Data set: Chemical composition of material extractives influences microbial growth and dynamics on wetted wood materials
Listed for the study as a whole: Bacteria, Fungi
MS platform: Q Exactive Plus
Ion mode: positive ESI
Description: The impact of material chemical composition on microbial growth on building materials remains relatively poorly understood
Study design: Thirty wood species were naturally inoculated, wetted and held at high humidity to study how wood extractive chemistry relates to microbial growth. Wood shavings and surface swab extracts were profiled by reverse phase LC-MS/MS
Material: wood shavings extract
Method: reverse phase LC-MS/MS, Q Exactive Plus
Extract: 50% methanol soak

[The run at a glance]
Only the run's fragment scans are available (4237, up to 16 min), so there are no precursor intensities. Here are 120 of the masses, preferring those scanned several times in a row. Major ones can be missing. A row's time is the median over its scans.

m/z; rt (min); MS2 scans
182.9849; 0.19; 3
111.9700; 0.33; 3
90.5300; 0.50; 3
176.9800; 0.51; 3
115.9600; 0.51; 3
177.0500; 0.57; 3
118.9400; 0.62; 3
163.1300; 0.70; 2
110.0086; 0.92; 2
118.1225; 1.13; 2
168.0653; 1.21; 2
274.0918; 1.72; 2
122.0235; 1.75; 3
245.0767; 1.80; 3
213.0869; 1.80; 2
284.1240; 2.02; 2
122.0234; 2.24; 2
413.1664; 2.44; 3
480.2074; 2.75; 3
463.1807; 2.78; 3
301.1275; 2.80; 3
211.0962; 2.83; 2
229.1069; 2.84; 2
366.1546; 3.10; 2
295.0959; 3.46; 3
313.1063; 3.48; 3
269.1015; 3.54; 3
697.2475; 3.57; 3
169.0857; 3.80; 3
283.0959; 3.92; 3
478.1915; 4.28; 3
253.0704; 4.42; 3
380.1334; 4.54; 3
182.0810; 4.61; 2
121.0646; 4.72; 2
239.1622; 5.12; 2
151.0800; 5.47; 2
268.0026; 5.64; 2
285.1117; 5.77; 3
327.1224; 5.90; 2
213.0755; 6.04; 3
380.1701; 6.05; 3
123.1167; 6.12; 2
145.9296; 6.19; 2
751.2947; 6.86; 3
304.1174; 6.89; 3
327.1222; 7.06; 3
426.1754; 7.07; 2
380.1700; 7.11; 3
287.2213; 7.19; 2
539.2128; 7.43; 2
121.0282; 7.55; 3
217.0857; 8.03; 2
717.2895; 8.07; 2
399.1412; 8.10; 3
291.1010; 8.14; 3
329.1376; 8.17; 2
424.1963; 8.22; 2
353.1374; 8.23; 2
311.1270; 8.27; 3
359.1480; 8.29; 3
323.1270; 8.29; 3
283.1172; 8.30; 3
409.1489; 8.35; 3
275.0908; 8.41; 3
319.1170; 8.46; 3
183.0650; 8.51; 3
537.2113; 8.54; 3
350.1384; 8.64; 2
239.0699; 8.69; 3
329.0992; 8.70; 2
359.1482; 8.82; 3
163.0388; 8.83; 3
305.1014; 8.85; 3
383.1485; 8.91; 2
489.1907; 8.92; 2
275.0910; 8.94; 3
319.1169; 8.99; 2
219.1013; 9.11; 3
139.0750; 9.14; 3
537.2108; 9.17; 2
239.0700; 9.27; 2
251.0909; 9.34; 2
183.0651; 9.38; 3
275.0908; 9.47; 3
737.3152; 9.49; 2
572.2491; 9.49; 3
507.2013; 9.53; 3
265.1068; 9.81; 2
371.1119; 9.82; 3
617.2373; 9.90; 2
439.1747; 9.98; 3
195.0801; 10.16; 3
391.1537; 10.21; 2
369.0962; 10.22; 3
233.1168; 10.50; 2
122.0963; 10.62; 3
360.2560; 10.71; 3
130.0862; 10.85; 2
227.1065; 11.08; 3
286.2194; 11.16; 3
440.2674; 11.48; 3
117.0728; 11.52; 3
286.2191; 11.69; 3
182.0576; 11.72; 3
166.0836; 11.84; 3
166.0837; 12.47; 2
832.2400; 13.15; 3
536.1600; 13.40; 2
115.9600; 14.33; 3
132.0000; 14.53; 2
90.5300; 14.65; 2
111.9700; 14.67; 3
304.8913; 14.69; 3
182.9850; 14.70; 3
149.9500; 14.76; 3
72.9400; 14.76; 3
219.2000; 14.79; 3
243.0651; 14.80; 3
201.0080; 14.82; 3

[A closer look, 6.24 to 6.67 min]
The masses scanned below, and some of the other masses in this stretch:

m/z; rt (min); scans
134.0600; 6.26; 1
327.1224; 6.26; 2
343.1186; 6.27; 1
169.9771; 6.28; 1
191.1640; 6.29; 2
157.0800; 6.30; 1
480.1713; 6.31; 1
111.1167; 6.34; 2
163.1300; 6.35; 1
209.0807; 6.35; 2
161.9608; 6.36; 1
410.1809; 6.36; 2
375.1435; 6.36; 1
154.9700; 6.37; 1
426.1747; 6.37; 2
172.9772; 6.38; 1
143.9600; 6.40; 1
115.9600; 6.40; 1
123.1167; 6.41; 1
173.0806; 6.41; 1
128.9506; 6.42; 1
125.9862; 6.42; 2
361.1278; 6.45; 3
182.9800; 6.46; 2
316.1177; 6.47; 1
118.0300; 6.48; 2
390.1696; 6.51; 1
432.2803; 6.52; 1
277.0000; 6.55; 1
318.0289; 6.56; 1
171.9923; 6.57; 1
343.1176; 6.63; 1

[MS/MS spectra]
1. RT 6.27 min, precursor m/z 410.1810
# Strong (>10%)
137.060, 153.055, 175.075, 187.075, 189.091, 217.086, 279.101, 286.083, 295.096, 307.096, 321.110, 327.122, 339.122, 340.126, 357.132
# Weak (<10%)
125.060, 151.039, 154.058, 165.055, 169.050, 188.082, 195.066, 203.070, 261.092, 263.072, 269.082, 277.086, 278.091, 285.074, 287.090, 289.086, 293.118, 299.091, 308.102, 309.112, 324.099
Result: Likely formula C20H24O8 ([M+NH4]+, ion C20H28NO8+). Class: Furanoid lignans.
Peak assignments: 357.132: C20H21O6+ (loss of 2 H2O + NH3); 339.122: C20H19O5+; 327.122: C19H19O5+; 321.110: C20H17O4+; 307.096: C19H15O4+; 299.091: C17H15O5+; 295.096: C18H15O4+; 279.101: C18H15O3+; 277.086: C18H13O3+; 261.092: C18H13O2+; 217.086: C13H13O3+; 203.070: C12H11O3+; 189.091: C12H13O2+; 187.075: C12H11O2+; 175.075: C11H11O2+; 165.055: C9H9O3+; 153.055: C8H9O3+; 151.039: C8H7O3+; 137.060: C8H9O2+; 125.060: C7H9O2+

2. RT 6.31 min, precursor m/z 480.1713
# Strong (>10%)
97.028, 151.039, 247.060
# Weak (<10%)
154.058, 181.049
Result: Likely formula C19H26O13 ([M+NH4]+, ion C19H30NO13+). Class: Tannins.
Peak assignments: 247.060: C13H11O5+; 181.049: C9H9O4+; 151.039: C8H7O3+; 97.028: C5H5O2+
Possible structures for C19H26O13 [M+NH4]+ (probability): 12% COc1cc(C(=O)OCC2(O)COC(OCC3OC(O)C(O)C(O)C3O)C2O)ccc1O; 88% none of these

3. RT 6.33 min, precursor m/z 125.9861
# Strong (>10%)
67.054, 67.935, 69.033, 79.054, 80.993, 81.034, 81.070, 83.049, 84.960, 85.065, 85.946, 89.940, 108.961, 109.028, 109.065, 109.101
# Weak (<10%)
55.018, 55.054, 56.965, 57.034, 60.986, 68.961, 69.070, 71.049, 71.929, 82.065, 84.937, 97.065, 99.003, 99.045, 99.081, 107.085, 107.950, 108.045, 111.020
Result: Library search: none. No formula scored well.

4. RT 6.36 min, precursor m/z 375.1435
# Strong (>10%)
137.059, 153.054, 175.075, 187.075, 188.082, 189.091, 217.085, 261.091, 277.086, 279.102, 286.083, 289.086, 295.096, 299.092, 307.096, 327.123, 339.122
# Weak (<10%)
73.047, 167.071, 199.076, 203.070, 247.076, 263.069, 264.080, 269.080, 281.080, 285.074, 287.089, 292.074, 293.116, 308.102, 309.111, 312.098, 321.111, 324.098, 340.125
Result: Likely formula C20H22O7 ([M+H]+, ion C20H23O7+).
Peak assignments: 339.122: C20H19O5+ (loss of 2 H2O); 327.123: C19H19O5+ (loss of CH4O2); 321.111: C20H17O4+ (loss of 3 H2O); 309.111: C19H17O4+; 307.096: C19H15O4+; 299.092: C17H15O5+ (loss of C3H8O2); 295.096: C18H15O4+; 293.116: C19H17O3+; 289.086: C19H13O3+; 285.074: C16H13O5+ (loss of C4H10O2); 279.102: C18H15O3+; 277.086: C18H13O3+; 263.069: C17H11O3+; 261.091: C18H13O2+; 217.085: C13H13O3+; 203.070: C12H11O3+; 189.091: C12H13O2+; 187.075: C12H11O2+; 175.075: C11H11O2+; 153.054: C8H9O3+; 137.059: C8H9O2+

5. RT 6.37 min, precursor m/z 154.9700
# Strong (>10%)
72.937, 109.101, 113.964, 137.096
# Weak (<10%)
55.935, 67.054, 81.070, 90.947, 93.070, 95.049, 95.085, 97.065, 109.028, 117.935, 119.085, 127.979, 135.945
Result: Likely inorganic or metal-containing ion.

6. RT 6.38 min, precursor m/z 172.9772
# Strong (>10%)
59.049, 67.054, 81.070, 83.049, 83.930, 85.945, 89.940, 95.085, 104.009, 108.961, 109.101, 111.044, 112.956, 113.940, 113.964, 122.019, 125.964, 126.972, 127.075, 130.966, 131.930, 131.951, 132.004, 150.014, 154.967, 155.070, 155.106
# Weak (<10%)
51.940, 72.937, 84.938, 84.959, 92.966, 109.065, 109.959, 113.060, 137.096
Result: Probably not a sample metabolite as such: iron adduct ion, FeC4H7NO3+.

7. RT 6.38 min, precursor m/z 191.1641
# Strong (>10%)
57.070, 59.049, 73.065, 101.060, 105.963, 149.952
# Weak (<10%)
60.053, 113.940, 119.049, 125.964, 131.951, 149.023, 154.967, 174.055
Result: Likely formula C10H22O3 ([M+H]+, ion C10H23O3+). Class: Organooxygen compounds.
Peak assignments: 101.060: C5H9O2+; 73.065: C4H9O+; 59.049: C3H7O+; 57.070: C4H9+
Possible structures for C10H22O3 [M+H]+ (probability): 18% 1-(1-butoxypropan-2-yloxy)propan-2-ol, CCCCOCC(C)OCC(C)O; 5% 2-(2-butoxypropoxy)propan-1-ol, CCCCOC(C)COC(C)CO; 77% none of these

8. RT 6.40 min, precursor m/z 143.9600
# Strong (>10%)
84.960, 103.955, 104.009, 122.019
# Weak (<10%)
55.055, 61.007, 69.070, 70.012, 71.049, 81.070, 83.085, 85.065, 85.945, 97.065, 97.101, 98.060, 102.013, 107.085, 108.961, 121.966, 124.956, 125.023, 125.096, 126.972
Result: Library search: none. No formula scored well.

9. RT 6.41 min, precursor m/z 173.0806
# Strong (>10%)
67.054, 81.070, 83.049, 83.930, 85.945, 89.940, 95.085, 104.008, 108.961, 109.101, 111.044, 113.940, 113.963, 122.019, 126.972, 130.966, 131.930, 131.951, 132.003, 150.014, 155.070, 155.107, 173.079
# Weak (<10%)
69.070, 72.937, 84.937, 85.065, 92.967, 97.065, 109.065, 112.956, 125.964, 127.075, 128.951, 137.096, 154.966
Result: Best ion formula, uncertain: C8H13O4+. Possibly formed in the source. Much of the strong signal is not assigned to this ion.

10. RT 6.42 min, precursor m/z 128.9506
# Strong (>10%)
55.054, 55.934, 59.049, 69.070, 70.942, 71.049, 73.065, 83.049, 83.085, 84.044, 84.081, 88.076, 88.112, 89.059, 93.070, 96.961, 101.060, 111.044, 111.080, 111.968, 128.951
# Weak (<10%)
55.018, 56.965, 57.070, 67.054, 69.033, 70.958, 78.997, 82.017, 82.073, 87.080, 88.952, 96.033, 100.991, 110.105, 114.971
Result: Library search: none. No formula scored well.

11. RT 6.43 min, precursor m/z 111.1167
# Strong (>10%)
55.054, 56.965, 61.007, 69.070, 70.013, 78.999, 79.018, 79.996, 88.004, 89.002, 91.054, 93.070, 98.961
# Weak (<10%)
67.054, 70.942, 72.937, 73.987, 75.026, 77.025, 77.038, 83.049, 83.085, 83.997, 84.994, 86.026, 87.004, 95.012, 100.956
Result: Best ion formula, uncertain: C8H15+. Possibly formed in the source. Much of the strong signal is not assigned to this ion.

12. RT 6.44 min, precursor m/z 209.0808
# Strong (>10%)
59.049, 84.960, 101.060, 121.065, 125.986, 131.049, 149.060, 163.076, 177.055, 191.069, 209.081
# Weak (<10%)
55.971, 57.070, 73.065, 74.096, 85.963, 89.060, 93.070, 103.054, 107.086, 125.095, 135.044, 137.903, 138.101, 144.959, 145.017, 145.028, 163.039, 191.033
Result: Composition C11H13O4+; not identified further.
Peak assignments: 209.081: C11H13O4+ precursor; 191.069: C11H11O3+ (loss of H2O); 177.055: C10H9O3+ (loss of CH4O); 163.076: C10H11O2+ (loss of CH2O2); 163.039: C9H7O3+ (loss of C2H6O); 149.060: C9H9O2+ (loss of C2H4O2); 145.028: C9H5O2+; 135.044: C8H7O2+ (loss of C3H6O2); 131.049: C9H7O+ (loss of C2H6O3); 121.065: C8H9O+ (loss of C3H4O3); 107.086: C8H11+; 103.054: C8H7+; 101.060: C5H9O2+; 93.070: C7H9+; 89.060: C4H9O2+; 73.065: C4H9O+; 59.049: C3H7O+; 57.070: C4H9+
Possible structures for C11H12O4 [M+H]+ (probability): 19% Sinapaldehyde, COc1cc(C=CC=O)cc(OC)c1O; 6% Methyl ferulate, COC(=O)C=Cc1ccc(O)c(OC)c1; 75% none of these

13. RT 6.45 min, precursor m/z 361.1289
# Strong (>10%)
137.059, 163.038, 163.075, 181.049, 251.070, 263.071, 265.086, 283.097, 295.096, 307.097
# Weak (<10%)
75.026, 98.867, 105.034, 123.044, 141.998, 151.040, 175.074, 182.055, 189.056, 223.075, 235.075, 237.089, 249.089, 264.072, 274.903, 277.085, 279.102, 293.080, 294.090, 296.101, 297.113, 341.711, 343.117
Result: Best ion formula, uncertain: C19H21O7+.
Peak assignments: 343.117: C19H19O6+ (loss of H2O); 307.097: C19H15O4+ (loss of 3 H2O); 297.113: C18H17O4+ (loss of CH2O2 + H2O); 295.096: C18H15O4+; 293.080: C18H13O4+; 283.097: C17H15O4+ (loss of C2H6O3); 279.102: C18H15O3+; 277.085: C18H13O3+; 265.086: C17H13O3+; 263.071: C17H11O3+; 251.070: C16H11O3+; 249.089: C17H13O2+; 237.089: C16H13O2+; 235.075: C16H11O2+; 223.075: C15H11O2+; 189.056: C11H9O3+; 181.049: C9H9O4+; 175.074: C11H11O2+; 163.075: C10H11O2+; 163.038: C9H7O3+; 137.059: C8H9O2+; 123.044: C7H7O2+; 105.034: C7H5O+

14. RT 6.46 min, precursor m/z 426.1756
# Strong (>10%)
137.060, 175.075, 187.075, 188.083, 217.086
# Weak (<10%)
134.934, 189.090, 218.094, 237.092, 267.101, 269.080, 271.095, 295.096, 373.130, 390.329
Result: Best ion formula, uncertain: C20H28NO9+. This ion alone may not settle the call.
Peak assignments: 267.101: C17H15O3+; 217.086: C13H13O3+; 187.075: C12H11O2+; 175.075: C11H11O2+; 137.060: C8H9O2+

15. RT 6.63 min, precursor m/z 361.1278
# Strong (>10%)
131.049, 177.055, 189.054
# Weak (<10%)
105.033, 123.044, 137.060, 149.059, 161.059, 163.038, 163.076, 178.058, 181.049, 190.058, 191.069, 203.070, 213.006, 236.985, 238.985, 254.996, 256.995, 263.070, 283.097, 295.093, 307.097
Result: Likely formula C19H20O7 ([M+H]+, ion C19H21O7+).
Peak assignments: 203.070: C12H11O3+; 189.054: C11H9O3+; 181.049: C9H9O4+; 177.055: C10H9O3+; 163.076: C10H11O2+; 149.059: C9H9O2+; 137.060: C8H9O2+; 131.049: C9H7O+

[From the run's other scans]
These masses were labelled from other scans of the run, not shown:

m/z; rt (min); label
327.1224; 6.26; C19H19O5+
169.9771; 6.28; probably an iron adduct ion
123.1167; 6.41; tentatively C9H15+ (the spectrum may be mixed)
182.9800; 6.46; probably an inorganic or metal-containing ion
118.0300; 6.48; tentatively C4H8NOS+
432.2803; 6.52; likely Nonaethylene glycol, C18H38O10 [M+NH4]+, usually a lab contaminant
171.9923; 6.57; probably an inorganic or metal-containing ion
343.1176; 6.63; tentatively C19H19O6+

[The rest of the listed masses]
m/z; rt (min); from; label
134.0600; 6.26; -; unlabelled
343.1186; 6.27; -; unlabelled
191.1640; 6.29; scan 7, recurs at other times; probably C10H22O3 [M+H]+ (perhaps background, or a peak's tail)
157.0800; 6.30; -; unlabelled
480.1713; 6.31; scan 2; probably C19H26O13 [M+NH4]+
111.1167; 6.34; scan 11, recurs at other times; tentatively C8H15+ (the spectrum may be mixed) (perhaps background, or a peak's tail)
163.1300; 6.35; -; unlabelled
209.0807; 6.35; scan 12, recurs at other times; C11H13O4+ (perhaps background, or a peak's tail)
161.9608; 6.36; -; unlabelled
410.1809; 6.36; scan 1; probably C20H24O8 [M+NH4]+
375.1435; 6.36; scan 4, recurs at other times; probably C20H22O7 [M+H]+ (perhaps background, or a peak's tail)
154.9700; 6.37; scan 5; probably an inorganic or metal-containing ion
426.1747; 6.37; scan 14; tentatively C20H28NO9+
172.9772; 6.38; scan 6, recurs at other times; probably an iron adduct ion (perhaps background, or a peak's tail)
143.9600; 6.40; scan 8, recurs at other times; unlabelled (perhaps background, or a peak's tail)
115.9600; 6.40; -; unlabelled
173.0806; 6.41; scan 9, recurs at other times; tentatively C8H13O4+ (the spectrum may be mixed) (perhaps background, or a peak's tail)
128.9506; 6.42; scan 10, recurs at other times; unlabelled (perhaps background, or a peak's tail)
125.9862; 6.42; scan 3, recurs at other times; unlabelled (perhaps background, or a peak's tail)
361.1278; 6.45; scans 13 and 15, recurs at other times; probably C19H20O7 [M+H]+ (perhaps background, or a peak's tail)
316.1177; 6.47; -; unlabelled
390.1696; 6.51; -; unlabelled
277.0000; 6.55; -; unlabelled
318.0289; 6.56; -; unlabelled